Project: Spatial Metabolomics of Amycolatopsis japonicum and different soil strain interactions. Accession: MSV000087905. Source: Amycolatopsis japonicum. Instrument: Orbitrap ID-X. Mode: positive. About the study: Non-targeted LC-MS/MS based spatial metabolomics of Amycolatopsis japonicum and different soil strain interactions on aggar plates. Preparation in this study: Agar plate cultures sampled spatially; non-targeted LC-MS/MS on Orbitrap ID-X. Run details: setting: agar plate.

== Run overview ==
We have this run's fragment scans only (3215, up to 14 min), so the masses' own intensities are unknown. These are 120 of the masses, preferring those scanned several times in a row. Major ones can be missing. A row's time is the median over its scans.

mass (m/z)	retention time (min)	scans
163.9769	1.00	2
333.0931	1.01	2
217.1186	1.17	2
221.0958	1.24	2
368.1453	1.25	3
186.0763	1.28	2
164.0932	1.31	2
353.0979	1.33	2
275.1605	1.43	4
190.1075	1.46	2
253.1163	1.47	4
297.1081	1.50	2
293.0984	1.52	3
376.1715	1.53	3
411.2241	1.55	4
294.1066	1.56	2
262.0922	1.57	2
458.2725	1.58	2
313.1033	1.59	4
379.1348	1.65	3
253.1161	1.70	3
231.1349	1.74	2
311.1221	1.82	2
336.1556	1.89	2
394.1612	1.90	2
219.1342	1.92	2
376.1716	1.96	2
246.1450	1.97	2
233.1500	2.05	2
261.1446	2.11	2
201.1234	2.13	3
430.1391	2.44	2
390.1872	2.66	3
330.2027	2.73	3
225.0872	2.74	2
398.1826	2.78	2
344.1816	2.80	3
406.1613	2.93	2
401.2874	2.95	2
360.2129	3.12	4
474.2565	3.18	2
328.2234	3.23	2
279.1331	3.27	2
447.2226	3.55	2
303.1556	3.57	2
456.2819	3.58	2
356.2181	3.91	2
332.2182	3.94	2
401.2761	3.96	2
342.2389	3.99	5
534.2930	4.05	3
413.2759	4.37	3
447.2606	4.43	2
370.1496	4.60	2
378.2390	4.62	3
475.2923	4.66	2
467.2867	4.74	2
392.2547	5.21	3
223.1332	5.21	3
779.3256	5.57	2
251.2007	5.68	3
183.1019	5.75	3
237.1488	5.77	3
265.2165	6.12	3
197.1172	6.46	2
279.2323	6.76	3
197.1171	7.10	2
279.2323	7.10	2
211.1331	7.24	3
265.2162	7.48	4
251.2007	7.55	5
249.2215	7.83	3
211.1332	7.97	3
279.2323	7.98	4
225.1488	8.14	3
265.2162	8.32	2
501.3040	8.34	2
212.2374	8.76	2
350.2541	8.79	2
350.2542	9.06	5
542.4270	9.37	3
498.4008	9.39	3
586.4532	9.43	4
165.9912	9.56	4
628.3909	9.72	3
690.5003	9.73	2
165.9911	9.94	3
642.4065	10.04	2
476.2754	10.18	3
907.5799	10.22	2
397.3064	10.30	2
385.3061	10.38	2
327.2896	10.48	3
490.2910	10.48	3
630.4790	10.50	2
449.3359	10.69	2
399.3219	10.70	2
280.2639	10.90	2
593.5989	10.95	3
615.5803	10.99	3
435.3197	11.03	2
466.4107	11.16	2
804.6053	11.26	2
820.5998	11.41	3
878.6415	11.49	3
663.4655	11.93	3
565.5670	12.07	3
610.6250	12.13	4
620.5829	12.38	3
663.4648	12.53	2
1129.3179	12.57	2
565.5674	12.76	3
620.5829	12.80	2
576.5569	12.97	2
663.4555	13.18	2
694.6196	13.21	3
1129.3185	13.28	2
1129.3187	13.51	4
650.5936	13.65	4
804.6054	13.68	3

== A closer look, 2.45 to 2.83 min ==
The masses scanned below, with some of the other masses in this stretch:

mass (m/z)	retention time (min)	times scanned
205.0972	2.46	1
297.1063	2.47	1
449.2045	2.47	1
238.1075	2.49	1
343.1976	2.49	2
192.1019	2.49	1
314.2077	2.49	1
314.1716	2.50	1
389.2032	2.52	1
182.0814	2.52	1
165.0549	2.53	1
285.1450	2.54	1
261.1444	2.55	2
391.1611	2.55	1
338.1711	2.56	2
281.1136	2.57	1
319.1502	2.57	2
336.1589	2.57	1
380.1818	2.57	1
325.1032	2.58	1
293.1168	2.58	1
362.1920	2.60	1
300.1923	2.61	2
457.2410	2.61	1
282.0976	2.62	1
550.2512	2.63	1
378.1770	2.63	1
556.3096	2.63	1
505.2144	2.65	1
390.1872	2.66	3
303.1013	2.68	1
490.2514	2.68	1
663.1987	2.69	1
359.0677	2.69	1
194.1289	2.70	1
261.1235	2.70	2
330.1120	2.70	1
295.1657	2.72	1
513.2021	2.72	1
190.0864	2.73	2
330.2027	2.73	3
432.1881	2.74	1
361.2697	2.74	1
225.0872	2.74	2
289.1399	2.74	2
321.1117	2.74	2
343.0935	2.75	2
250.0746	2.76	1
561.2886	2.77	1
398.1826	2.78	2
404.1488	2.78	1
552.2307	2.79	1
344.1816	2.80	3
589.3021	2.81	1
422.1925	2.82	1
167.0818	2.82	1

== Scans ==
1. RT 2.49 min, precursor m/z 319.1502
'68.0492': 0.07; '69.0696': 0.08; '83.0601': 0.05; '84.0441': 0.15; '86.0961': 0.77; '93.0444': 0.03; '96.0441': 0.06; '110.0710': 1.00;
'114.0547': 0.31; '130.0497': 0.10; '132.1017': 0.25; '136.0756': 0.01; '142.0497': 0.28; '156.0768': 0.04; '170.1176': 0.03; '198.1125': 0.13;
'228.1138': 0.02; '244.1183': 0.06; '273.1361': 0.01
Ion C13H23N2O7+, likely [M+H]+ of C13H22N2O7; structure open. Confidence 0.95. Likely class: Carboxylic acids and derivatives.
Peak assignments: 68.0492 = C4H6N+ | 69.0696 = C5H9+ | 83.0601 = C4H7N2+ | 84.0441 = C4H6NO+ | 86.0961 = C5H12N+ | 96.0441 = C5H6NO+ | 114.0547 = C5H8NO2+ | 130.0497 = C5H8NO3+ | 132.1017 = C6H14NO2+ | 142.0497 = C6H8NO3+ | 198.1125 = C10H16NO3+ | 244.1183 = C11H18NO5+ (C2H5NO2 lost)

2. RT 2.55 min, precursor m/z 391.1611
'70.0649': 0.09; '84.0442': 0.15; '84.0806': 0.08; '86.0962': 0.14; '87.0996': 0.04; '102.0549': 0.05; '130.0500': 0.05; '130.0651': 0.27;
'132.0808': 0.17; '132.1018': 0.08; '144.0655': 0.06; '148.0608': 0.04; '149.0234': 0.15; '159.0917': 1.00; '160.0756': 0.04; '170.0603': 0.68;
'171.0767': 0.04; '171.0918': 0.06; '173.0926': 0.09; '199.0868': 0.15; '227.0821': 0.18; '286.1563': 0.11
[M+H]+ of C18H22N4O6; a weak lead is NC(Cc1c[nH]c2ccccc12)C(=O)NCC(=O)NC(CCC(=O)O)C(=O)O or something close to it. Confidence 0.66.
Peak assignments: 70.0649 = C4H8N+ | 84.0442 = C4H6NO+ | 84.0806 = C5H10N+ | 86.0962 = C5H12N+ | 102.0549 = C4H8NO2+ | 130.0500 = C5H8NO3+ | 130.0651 = C9H8N+ | 132.0808 = C9H10N+ | 132.1018 = C6H14NO2+ | 144.0655 = C6H10NO3+ | 149.0234 = C8H5O3+ | 159.0917 = C10H11N2+ | 170.0603 = C11H8NO+ | 171.0767 = C7H11N2O3+ | 171.0918 = C11H11N2+ | 173.0926 = C7H13N2O3+ | 199.0868 = C12H11N2O+ | 227.0821 = C13H11N2O2+

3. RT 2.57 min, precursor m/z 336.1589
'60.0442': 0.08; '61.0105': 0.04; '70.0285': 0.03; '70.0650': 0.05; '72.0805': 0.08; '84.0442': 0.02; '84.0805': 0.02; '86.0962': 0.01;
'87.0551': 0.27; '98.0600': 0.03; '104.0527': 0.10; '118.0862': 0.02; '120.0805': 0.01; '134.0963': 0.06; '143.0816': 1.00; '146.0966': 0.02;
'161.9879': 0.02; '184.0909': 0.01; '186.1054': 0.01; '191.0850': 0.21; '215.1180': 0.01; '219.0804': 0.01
[M+H]+ of C13H25N3O5S; a weak lead is Ser-Met-Val, CSCCC(NC(=O)C(N)CO)C(=O)NC(C(=O)O)C(C)C or something close to it. Confidence 0.51.
Chance of each structure for C13H25N3O5S [M+H]+: Ser-Met-Val, CSCCC(NC(=O)C(N)CO)C(=O)NC(C(=O)O)C(C)C: 0.42 | other: 0.58
Peak assignments: 60.0442 = C2H6NO+ | 70.0650 = C4H8N+ | 72.0805 = C4H10N+ | 87.0551 = C3H7N2O+ | 104.0527 = C4H10NS+ | 134.0963 = C9H12N+ | 143.0816 = C6H11N2O2+ | 191.0850 = C7H15N2O2S+

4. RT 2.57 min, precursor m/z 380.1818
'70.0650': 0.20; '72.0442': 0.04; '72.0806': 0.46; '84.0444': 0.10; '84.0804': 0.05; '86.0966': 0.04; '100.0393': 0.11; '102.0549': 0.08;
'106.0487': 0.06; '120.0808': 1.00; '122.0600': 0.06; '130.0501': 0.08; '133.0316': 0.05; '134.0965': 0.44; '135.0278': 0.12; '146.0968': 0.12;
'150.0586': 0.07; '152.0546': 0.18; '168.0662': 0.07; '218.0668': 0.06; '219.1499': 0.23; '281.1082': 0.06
Ion C18H26N3O6+, likely [M+H]+ of C18H25N3O6; structure open. Confidence 0.83.
Chance of each structure for C18H25N3O6 [M+H]+: Phe-Val-Asp, CC(C)C(NC(=O)C(N)Cc1ccccc1)C(=O)NC(CC(=O)O)C(=O)O: 0.21 | Val-Phe-Asp, CC(C)C(N)C(=O)NC(Cc1ccccc1)C(=O)NC(CC(=O)O)C(=O)O: 0.10 | Val-Asp-Phe, CC(C)C(N)C(=O)NC(CC(=O)O)C(=O)NC(Cc1ccccc1)C(=O)O: 0.07 | Phe-Asp-Val, CC(C)C(NC(=O)C(CC(=O)O)NC(=O)C(N)Cc1ccccc1)C(=O)O: 0.07 | other: 0.55
Peak assignments: 70.0650 = C4H8N+ | 72.0442 = C3H6NO+ | 72.0806 = C4H10N+ | 84.0444 = C4H6NO+ | 84.0804 = C5H10N+ | 86.0966 = C5H12N+ | 100.0393 = C4H6NO2+ | 102.0549 = C4H8NO2+ | 120.0808 = C8H10N+ | 122.0600 = C7H8NO+ | 130.0501 = C5H8NO3+ | 134.0965 = C9H12N+ | 135.0278 = C4H7O5+ | 146.0968 = C10H12N+ | 152.0546 = C4H10NO5+ | 168.0662 = C8H10NO3+ | 218.0668 = C8H12NO6+ | 219.1499 = C13H19N2O+

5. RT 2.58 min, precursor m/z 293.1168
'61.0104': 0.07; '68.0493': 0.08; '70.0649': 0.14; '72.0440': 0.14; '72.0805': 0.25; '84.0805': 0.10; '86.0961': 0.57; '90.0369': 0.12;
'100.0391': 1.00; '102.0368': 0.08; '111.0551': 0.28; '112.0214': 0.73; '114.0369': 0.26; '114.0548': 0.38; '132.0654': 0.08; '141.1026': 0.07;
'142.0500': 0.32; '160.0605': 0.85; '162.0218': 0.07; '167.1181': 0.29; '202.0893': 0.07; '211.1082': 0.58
Ion C11H21N2O5S+, likely [M+H]+ of C11H20N2O5S; structure open. This scan alone may not settle the call. Confidence 0.73.
Peak assignments: 61.0104 = C2H5S+ | 68.0493 = C4H6N+ | 70.0649 = C4H8N+ | 72.0440 = C3H6NO+ | 72.0805 = C4H10N+ | 84.0805 = C5H10N+ | 86.0961 = C5H12N+ | 90.0369 = C3H8NS+ | 100.0391 = C4H6NO2+ | 102.0368 = C4H8NS+ | 111.0551 = C5H7N2O+ | 112.0214 = C5H6NS+ | 114.0369 = C5H8NS+ | 114.0548 = C5H8NO2+ | 132.0654 = C5H10NO3+ | 141.1026 = C7H13N2O+ | 142.0500 = C6H8NO3+ | 160.0605 = C6H10NO4+ | 162.0218 = C5H8NO3S+ | 167.1181 = C9H15N2O+ | 202.0893 = C9H16NO2S+ (C2H5NO3 lost) | 211.1082 = C10H15N2O3+

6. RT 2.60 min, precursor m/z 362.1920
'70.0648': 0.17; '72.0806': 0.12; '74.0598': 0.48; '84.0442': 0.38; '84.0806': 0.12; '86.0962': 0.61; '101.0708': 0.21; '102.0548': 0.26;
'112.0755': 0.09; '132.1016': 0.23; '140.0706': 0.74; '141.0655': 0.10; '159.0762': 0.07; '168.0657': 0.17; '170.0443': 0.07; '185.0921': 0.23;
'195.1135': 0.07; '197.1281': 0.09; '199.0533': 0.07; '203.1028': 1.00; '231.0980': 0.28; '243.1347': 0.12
Ion C15H28N3O7+, likely [M+H]+ of C15H27N3O7; structure open. Confidence 0.98. Likely class: Polypeptides.
Chance of each structure for C15H27N3O7 [M+H]+: Thr-Glu-Leu, CC(C)CC(NC(=O)C(CCC(=O)O)NC(=O)C(N)C(C)O)C(=O)O: 0.25 | Thr-Glu-Ile, CCC(C)C(NC(=O)C(CCC(=O)O)NC(=O)C(N)C(C)O)C(=O)O: 0.09 | other: 0.66
Peak assignments: 70.0648 = C4H8N+ | 72.0806 = C4H10N+ | 74.0598 = C3H8NO+ | 84.0442 = C4H6NO+ | 84.0806 = C5H10N+ | 86.0962 = C5H12N+ | 101.0708 = C4H9N2O+ | 102.0548 = C4H8NO2+ | 112.0755 = C6H10NO+ | 132.1016 = C6H14NO2+ | 140.0706 = C7H10NO2+ | 141.0655 = C6H9N2O2+ | 159.0762 = C6H11N2O3+ | 168.0657 = C8H10NO3+ | 170.0443 = C7H8NO4+ | 185.0921 = C8H13N2O3+ | 195.1135 = C10H15N2O2+ | 197.1281 = C10H17N2O2+ | 203.1028 = C8H15N2O4+ | 231.0980 = C9H15N2O5+ | 243.1347 = C11H19N2O4+

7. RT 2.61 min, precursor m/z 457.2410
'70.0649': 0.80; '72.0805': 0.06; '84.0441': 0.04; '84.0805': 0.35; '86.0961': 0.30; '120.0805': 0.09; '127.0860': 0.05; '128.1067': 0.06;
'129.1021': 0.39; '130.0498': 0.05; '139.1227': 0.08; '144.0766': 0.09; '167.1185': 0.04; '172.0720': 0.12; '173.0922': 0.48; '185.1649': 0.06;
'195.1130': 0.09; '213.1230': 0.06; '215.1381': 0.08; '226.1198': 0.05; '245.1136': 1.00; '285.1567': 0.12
Ion formula probably C19H33N6O7+. The call may need more than this one scan. Confidence 0.62.
Peak assignments: 70.0649 = C4H8N+ | 72.0805 = C4H10N+ | 84.0441 = C4H6NO+ | 84.0805 = C5H10N+ | 86.0961 = C5H12N+ | 120.0805 = C8H10N+ | 127.0860 = C6H11N2O+ | 128.1067 = C7H14NO+ | 129.1021 = C6H13N2O+ | 130.0498 = C5H8NO3+ | 139.1227 = C8H15N2+ | 144.0766 = C5H10N3O2+ | 167.1185 = C9H15N2O+ | 172.0720 = C6H10N3O3+ | 173.0922 = C7H13N2O3+ | 185.1649 = C10H21N2O+ | 195.1130 = C10H15N2O2+ | 213.1230 = C10H17N2O3+ | 215.1381 = C10H19N2O3+

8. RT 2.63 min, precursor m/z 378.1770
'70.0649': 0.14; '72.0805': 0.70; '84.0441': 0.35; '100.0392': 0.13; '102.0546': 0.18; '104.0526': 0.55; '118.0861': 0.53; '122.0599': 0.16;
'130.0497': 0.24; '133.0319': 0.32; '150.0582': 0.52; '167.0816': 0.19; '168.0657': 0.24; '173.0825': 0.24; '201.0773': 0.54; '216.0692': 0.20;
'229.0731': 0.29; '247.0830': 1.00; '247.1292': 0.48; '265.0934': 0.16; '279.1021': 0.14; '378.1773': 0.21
Small ions: 168.0657 C8H10NO3+, 167.0816 C8H11N2O2+, 130.0497 C5H8NO3+, 122.0599 C7H8NO+, 118.0861 C5H12NO2+, 102.0546 C4H8NO2+, 100.0392 C4H6NO2+, 84.0441 C4H6NO+, 72.0805 C4H10N+, 70.0649 C4H8N+. Possible markers: 84.0441 (glutamate or glutamine fragment). Formula: undetermined. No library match.

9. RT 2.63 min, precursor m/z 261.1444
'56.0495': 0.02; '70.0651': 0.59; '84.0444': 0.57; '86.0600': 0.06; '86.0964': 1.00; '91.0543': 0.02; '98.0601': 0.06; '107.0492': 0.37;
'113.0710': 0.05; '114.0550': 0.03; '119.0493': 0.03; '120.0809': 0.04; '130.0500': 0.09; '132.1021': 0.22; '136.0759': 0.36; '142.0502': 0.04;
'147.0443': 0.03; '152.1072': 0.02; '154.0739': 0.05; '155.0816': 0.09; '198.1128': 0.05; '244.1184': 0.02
[M+H]+ of C11H20N2O5; a weak lead is gamma-Glutamylleucine, CC(C)CC(NC(=O)CCC(N)C(=O)O)C(=O)O or something close to it. Confidence 0.67.
Chance of each structure for C11H20N2O5 [M+H]+: gamma-Glutamylleucine, CC(C)CC(NC(=O)CCC(N)C(=O)O)C(=O)O: 0.22 | gamma-Glu-Ile, CCC(C)C(NC(=O)CCC(N)C(=O)O)C(=O)O: 0.05 | other: 0.73
Peak assignments: 70.0651 = C4H8N+ | 84.0444 = C4H6NO+ | 86.0600 = C4H8NO+ | 86.0964 = C5H12N+ | 98.0601 = C5H8NO+ | 107.0492 = C7H7O+ | 113.0710 = C5H9N2O+ | 130.0500 = C5H8NO3+ | 132.1021 = C6H14NO2+ | 136.0759 = C8H10NO+ | 155.0816 = C7H11N2O2+ | 198.1128 = C10H16NO3+ (CH5NO2 lost)

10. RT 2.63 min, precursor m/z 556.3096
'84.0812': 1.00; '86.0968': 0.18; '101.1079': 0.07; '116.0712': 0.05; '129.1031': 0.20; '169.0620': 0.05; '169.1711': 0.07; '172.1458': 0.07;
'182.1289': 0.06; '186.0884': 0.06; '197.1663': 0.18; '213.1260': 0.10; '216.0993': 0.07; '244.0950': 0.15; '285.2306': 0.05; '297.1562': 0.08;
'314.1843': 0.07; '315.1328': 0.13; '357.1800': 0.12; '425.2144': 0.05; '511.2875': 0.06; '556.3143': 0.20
Small ions: 101.1079 C5H13N2+, 86.0968 C5H12N+, 84.0812 C5H10N+. Possible markers: 86.0968 (leucine or isoleucine immonium), 84.0812 (lysine or pipecolate immonium). Formula: undetermined. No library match.

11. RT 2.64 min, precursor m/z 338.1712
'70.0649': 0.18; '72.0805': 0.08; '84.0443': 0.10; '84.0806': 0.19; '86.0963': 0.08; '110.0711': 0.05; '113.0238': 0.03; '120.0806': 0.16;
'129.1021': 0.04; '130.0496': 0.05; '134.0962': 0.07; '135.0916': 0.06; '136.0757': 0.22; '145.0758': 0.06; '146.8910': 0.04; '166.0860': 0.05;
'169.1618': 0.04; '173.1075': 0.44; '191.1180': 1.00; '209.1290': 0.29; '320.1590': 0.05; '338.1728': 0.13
Ion formula probably C16H24N3O5+. Confidence 0.78.
Peak assignments: 70.0649 = C4H8N+ | 72.0805 = C4H10N+ | 84.0443 = C4H6NO+ | 84.0806 = C5H10N+ | 86.0963 = C5H12N+ | 110.0711 = C5H8N3+ | 120.0806 = C8H10N+ | 130.0496 = C5H8NO3+ | 134.0962 = C9H12N+ | 135.0916 = C8H11N2+ | 136.0757 = C8H10NO+ | 145.0758 = C9H9N2+ | 166.0860 = C9H12NO2+ | 173.1075 = C11H13N2+ | 191.1180 = C11H15N2O+ | 209.1290 = C11H17N2O2+ | 320.1590 = C16H22N3O4+ (H2O lost) | 338.1728 = C16H24N3O5+ precursor

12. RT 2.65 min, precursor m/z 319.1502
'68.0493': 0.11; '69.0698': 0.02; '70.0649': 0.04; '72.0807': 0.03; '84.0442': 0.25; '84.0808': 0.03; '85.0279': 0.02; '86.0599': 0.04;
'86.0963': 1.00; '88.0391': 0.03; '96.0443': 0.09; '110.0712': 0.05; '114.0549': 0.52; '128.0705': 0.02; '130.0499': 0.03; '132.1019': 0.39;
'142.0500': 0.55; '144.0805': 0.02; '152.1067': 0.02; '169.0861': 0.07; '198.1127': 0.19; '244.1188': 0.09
Ion C13H23N2O7+, likely [M+H]+ of C13H22N2O7; structure open. Confidence 0.99. Likely class: Carboxylic acids and derivatives.
Peak assignments: 68.0493 = C4H6N+ | 70.0649 = C4H8N+ | 84.0442 = C4H6NO+ | 86.0599 = C4H8NO+ | 86.0963 = C5H12N+ | 96.0443 = C5H6NO+ | 114.0549 = C5H8NO2+ | 132.1019 = C6H14NO2+ | 142.0500 = C6H8NO3+ | 169.0861 = C9H13O3+ | 198.1127 = C10H16NO3+ | 244.1188 = C11H18NO5+ (C2H5NO2 lost)

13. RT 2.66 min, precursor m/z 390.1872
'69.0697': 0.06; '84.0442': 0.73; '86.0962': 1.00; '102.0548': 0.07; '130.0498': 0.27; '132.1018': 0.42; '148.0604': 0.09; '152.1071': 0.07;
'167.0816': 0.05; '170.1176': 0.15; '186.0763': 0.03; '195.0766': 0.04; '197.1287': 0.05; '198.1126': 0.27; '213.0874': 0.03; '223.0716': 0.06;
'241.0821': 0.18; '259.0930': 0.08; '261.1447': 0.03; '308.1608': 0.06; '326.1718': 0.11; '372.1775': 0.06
Ion C16H28N3O8+, likely [M+H]+ of C16H27N3O8; structure open. Confidence 1.00.
Peak assignments: 69.0697 = C5H9+ | 84.0442 = C4H6NO+ | 86.0962 = C5H12N+ | 102.0548 = C4H8NO2+ | 130.0498 = C5H8NO3+ | 132.1018 = C6H14NO2+ | 148.0604 = C5H10NO4+ | 152.1071 = C9H14NO+ | 167.0816 = C8H11N2O2+ | 170.1176 = C9H16NO2+ | 195.0766 = C9H11N2O3+ | 197.1287 = C10H17N2O2+ | 198.1126 = C10H16NO3+ | 241.0821 = C10H13N2O5+ | 259.0930 = C10H15N2O6+ | 308.1608 = C15H22N3O4+ | 326.1718 = C15H24N3O5+ (CH2O2 + H2O lost) | 372.1775 = C16H26N3O7+ (H2O lost)

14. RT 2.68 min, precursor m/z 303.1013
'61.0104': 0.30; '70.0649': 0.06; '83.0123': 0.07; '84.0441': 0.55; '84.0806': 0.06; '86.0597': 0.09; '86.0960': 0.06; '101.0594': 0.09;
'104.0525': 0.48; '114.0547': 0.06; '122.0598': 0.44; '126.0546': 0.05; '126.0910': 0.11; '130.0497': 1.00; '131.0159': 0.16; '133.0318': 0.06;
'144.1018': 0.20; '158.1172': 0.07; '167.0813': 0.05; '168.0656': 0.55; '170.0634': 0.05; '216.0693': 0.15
Ion formula C12H19N2O5S+; adduct and structure open. Confidence 0.96.
Peak assignments: 61.0104 = C2H5S+ | 70.0649 = C4H8N+ | 83.0123 = C4H3O2+ | 84.0441 = C4H6NO+ | 84.0806 = C5H10N+ | 86.0597 = C4H8NO+ | 86.0960 = C5H12N+ | 101.0594 = C5H9O2+ | 104.0525 = C4H10NS+ | 114.0547 = C5H8NO2+ | 122.0598 = C7H8NO+ | 126.0546 = C6H8NO2+ | 126.0910 = C7H12NO+ | 130.0497 = C5H8NO3+ | 131.0159 = C5H7O2S+ | 133.0318 = C5H9O2S+ | 144.1018 = C7H14NO2+ | 158.1172 = C8H16NO2+ | 167.0813 = C8H11N2O2+ | 168.0656 = C8H10NO3+ | 170.0634 = C8H12NOS+ | 216.0693 = C9H14NO3S+ (C3H5NO2 lost)

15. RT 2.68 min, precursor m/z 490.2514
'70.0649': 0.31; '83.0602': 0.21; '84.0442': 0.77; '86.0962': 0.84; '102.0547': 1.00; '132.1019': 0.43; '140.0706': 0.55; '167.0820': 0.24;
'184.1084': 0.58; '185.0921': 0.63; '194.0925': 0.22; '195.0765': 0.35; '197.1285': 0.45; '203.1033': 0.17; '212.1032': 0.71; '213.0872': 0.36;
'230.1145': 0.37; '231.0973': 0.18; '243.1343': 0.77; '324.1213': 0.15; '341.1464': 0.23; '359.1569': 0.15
Ion C20H36N5O9+, likely [M+H]+ of C20H35N5O9; structure open. Confidence 1.00.
Peak assignments: 70.0649 = C4H8N+ | 83.0602 = C4H7N2+ | 84.0442 = C4H6NO+ | 86.0962 = C5H12N+ | 102.0547 = C4H8NO2+ | 132.1019 = C6H14NO2+ | 140.0706 = C7H10NO2+ | 167.0820 = C8H11N2O2+ | 184.1084 = C8H14N3O2+ | 185.0921 = C8H13N2O3+ | 194.0925 = C9H12N3O2+ | 195.0765 = C9H11N2O3+ | 197.1285 = C10H17N2O2+ | 203.1033 = C8H15N2O4+ | 212.1032 = C9H14N3O3+ | 213.0872 = C9H13N2O4+ | 231.0973 = C9H15N2O5+ | 243.1343 = C11H19N2O4+ | 324.1213 = C16H20O7+• | 359.1569 = C14H23N4O7+

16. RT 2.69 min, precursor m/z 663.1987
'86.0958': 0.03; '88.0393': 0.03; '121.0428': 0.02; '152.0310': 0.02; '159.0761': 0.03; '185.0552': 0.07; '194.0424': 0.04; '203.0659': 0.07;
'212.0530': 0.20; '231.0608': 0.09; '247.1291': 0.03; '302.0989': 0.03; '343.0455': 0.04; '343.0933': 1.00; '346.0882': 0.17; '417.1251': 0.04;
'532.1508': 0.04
Ion C24H40N4NaO12S2+, likely [2M+Na]+ of C12H20N2O6S; structure open. Another ion of the same compound would help confirm this. Confidence 0.92.
Peak assignments: 185.0552 = C7H9N2O4+ | 203.0659 = C7H11N2O5+ | 231.0608 = C8H11N2O6+

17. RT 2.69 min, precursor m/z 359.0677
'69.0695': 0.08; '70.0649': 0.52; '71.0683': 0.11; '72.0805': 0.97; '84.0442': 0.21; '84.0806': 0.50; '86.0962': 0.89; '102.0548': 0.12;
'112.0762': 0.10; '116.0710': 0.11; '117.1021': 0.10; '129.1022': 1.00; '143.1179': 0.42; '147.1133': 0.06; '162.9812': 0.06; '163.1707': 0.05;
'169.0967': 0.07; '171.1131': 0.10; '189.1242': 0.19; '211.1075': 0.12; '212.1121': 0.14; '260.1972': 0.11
Elutes with scan 16, and the two masses fit one molecule, C12H20N2O6S, as [2M+Na]+ there and [M+K]+ here. The ion is then C12H20KN2O6S+.
Peak assignments: 69.0695 = C5H9+ | 70.0649 = C4H8N+ | 72.0805 = C4H10N+ | 84.0442 = C4H6NO+ | 84.0806 = C5H10N+ | 86.0962 = C5H12N+ | 102.0548 = C4H8NO2+ | 112.0762 = C6H10NO+ | 116.0710 = C5H10NO2+ | 117.1021 = C5H13N2O+ | 129.1022 = C6H13N2O+ | 143.1179 = C7H15N2O+ | 147.1133 = C6H15N2O2+ | 162.9812 = C3H3N2O4S+ | 169.0967 = C8H13N2O2+ | 171.1131 = C8H15N2O2+ | 189.1242 = C8H17N2O3+ | 211.1075 = C10H15N2O3+ | 212.1121 = C7H18NO6+

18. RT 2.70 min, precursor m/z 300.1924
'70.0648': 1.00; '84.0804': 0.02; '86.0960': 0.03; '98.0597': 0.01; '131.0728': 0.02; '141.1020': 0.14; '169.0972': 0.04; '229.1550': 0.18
Ion C14H26N3O4+, likely [M+H]+ of C14H25N3O4; structure open. Confidence 0.98.
Chance of each structure for C14H25N3O4 [M+H]+: Ala-Pro-Ile, CCC(C)C(NC(=O)C1CCCN1C(=O)C(C)N)C(=O)O: 0.48 | Ala-Pro-Leu, CC(C)CC(NC(=O)C1CCCN1C(=O)C(C)N)C(=O)O: 0.12 | other: 0.40
Peak assignments: 70.0648 = C4H8N+ | 141.1020 = C7H13N2O+ | 229.1550 = C11H21N2O3+ (C3H5NO lost)

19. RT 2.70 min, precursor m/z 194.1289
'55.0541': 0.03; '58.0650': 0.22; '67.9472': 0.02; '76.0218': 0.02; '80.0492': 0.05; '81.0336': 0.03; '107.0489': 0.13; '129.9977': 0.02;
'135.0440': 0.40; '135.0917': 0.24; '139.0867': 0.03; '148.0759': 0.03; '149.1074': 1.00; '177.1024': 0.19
Ion C10H16N3O+, likely [M+H]+ of C10H15N3O; structure open. Confidence 0.92.
Peak assignments: 58.0650 = C3H8N+ | 80.0492 = C5H6N+ | 107.0489 = C7H7O+ (C3H9N3 lost) | 135.0917 = C8H11N2+ (C2H5NO lost) | 149.1074 = C9H13N2+ (CH3NO lost) | 177.1024 = C10H13N2O+ (NH3 lost)

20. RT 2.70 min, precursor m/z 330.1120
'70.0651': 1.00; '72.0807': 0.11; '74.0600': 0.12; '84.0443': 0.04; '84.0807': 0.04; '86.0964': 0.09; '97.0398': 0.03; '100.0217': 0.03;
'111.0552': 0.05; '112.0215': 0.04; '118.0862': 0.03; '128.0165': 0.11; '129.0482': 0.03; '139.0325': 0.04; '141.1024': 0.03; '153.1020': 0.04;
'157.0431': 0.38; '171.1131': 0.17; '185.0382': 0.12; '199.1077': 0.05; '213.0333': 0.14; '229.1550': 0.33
Ion formula probably C13H20N3O5S+. Confidence 0.63.
Peak assignments: 70.0651 = C4H8N+ | 72.0807 = C4H10N+ | 74.0600 = C3H8NO+ | 84.0807 = C5H10N+ | 86.0964 = C5H12N+ | 111.0552 = C5H7N2O+ | 128.0165 = C5H6NOS+ | 139.0325 = C6H7N2S+ | 153.1020 = C8H13N2O+ | 157.0431 = C6H9N2OS+ | 171.1131 = C8H15N2O2+ | 185.0382 = C7H9N2O2S+ | 199.1077 = C9H15N2O3+ | 213.0333 = C8H9N2O3S+

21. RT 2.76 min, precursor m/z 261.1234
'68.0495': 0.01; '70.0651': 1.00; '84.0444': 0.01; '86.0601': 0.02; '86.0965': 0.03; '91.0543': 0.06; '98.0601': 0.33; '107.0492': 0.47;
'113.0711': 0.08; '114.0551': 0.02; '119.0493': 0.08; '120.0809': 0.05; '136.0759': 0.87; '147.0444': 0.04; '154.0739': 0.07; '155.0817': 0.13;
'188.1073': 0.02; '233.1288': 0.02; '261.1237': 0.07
Neutral formula C14H16N2O3 ([M+H]+); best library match cyclo(tyrosyl-prolyl), SMILES O=C1C(Cc2ccc(O)cc2)N=C(O)C2CCCN12.
Peak assignments: 70.0651 = C4H8N+ pyrrolinium (proline/pyrrolidine immonium) | 98.0601 = C5H8NO+ | 107.0492 = C7H7O+ hydroxybenzyl | 113.0711 = C5H9N2O+ | 119.0493 = C8H7O+ | 136.0759 = C8H10NO+ tyrosine immonium | 147.0444 = C9H7O2+ | 155.0817 = C7H11N2O2+ | 188.1073 = C12H14NO+ (C2H3NO2 lost) | 233.1288 = C13H17N2O2+ (CO lost) | 261.1237 = C14H17N2O3+ precursor

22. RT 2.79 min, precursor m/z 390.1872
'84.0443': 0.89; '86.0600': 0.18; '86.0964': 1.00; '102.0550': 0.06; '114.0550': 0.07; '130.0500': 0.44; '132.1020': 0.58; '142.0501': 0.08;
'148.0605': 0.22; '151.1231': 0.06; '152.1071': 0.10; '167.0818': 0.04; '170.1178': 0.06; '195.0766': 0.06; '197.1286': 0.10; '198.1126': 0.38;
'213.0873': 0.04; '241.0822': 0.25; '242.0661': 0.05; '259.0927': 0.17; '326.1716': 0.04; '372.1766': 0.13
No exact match. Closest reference: gamma-Glutamylleucine, CC(C)CC(NC(=O)CCC(N)C(=O)O)C(=O)O ([M+H]+ 261.1445), shifted by +129.0426 (+C5H7NO3). That gives C16H27N3O8 ([M+H]+). Probably a glutamyl residue added; the site is not known. The link is tentative.
Peak assignments: 84.0443 = C4H6NO+ | 86.0600 = C4H8NO+ | 86.0964 = C5H12N+ | 102.0550 = C4H8NO2+ | 130.0500 = C5H8NO3+ | 132.1020 = C6H14NO2+ | 142.0501 = C6H8NO3+ | 152.1071 = C9H14NO+ | 170.1178 = C9H16NO2+ | 198.1126 = C10H16NO3+ | 213.0873 = C9H13N2O4+ | 259.0927 = C10H15N2O6+ | 372.1766 = C16H26N3O7+ (H2O lost)

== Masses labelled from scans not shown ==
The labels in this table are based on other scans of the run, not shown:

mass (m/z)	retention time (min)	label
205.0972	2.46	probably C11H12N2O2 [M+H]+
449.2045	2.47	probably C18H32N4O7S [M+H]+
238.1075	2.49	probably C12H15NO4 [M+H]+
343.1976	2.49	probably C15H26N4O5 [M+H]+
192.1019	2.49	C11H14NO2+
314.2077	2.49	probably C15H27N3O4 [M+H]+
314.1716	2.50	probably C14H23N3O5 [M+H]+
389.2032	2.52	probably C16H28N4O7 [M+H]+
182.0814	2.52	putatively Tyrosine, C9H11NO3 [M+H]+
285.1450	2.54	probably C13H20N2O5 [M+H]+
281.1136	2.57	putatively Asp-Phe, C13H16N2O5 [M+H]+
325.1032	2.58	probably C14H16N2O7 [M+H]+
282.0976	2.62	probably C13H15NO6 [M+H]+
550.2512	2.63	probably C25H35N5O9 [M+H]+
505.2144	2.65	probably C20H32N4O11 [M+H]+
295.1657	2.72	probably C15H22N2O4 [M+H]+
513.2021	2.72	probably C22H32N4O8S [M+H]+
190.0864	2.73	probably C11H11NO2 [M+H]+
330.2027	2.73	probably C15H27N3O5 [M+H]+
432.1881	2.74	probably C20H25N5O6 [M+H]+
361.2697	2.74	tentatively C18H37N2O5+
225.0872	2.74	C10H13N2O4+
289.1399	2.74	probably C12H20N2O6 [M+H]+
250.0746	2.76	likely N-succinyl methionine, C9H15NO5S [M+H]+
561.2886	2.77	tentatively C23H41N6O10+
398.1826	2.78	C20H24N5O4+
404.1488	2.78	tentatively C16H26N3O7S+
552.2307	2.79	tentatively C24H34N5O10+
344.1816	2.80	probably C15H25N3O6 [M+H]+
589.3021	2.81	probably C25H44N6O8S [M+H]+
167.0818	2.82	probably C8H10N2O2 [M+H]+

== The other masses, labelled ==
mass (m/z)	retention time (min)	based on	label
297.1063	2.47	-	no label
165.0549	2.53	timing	probably [M+H-NH3]+ of the molecule that gives 182.0814 (putatively Tyrosine)
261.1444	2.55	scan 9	tentatively gamma-Glutamylleucine or an isomer, C11H20N2O5 [M+H]+
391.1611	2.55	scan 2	tentatively NC(Cc1c[nH]c2ccccc12)C(=O)NCC(=O)NC(CCC(=O)O)C(=O)O or an isomer, C18H22N4O6 [M+H]+
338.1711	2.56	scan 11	tentatively C16H24N3O5+
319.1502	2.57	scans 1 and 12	probably C13H22N2O7 [M+H]+
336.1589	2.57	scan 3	tentatively Ser-Met-Val or an isomer, C13H25N3O5S [M+H]+
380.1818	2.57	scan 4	probably C18H25N3O6 [M+H]+
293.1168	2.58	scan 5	probably C11H20N2O5S [M+H]+
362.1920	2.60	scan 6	probably C15H27N3O7 [M+H]+
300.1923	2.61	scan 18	probably C14H25N3O4 [M+H]+
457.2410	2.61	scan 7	tentatively C19H33N6O7+
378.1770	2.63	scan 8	no label
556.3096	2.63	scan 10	no label
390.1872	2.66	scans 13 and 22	probably C16H27N3O8 [M+H]+
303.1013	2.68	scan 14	C12H19N2O5S+
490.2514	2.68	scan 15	probably C20H35N5O9 [M+H]+
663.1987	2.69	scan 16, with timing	probably [2M+Na]+ of the molecule that gives 359.0677 (C12H20N2O6S)
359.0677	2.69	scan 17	probably C12H20N2O6S [M+K]+
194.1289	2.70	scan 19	probably C10H15N3O [M+H]+
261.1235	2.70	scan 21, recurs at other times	putatively cyclo(tyrosyl-prolyl), C14H16N2O3 [M+H]+ (perhaps background, or a peak's tail)
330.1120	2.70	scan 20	tentatively C13H20N3O5S+
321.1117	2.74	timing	probably [M+H]+ of the molecule that gives 359.0677 (C12H20N2O6S)
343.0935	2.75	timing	probably [M+Na]+ of the molecule that gives 359.0677 (C12H20N2O6S)
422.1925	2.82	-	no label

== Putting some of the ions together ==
- At 2.52 min, 2 masses probably come from one molecule, putatively Tyrosine (C9H11NO3): 182.0814 [M+H]+ and 165.0549 [M+H-NH3]+.
- At 2.69 min, 4 masses probably come from one molecule, C12H20N2O6S: 359.0677 [M+K]+, 321.1117 [M+H]+, 343.0935 [M+Na]+ and 663.1987 [2M+Na]+.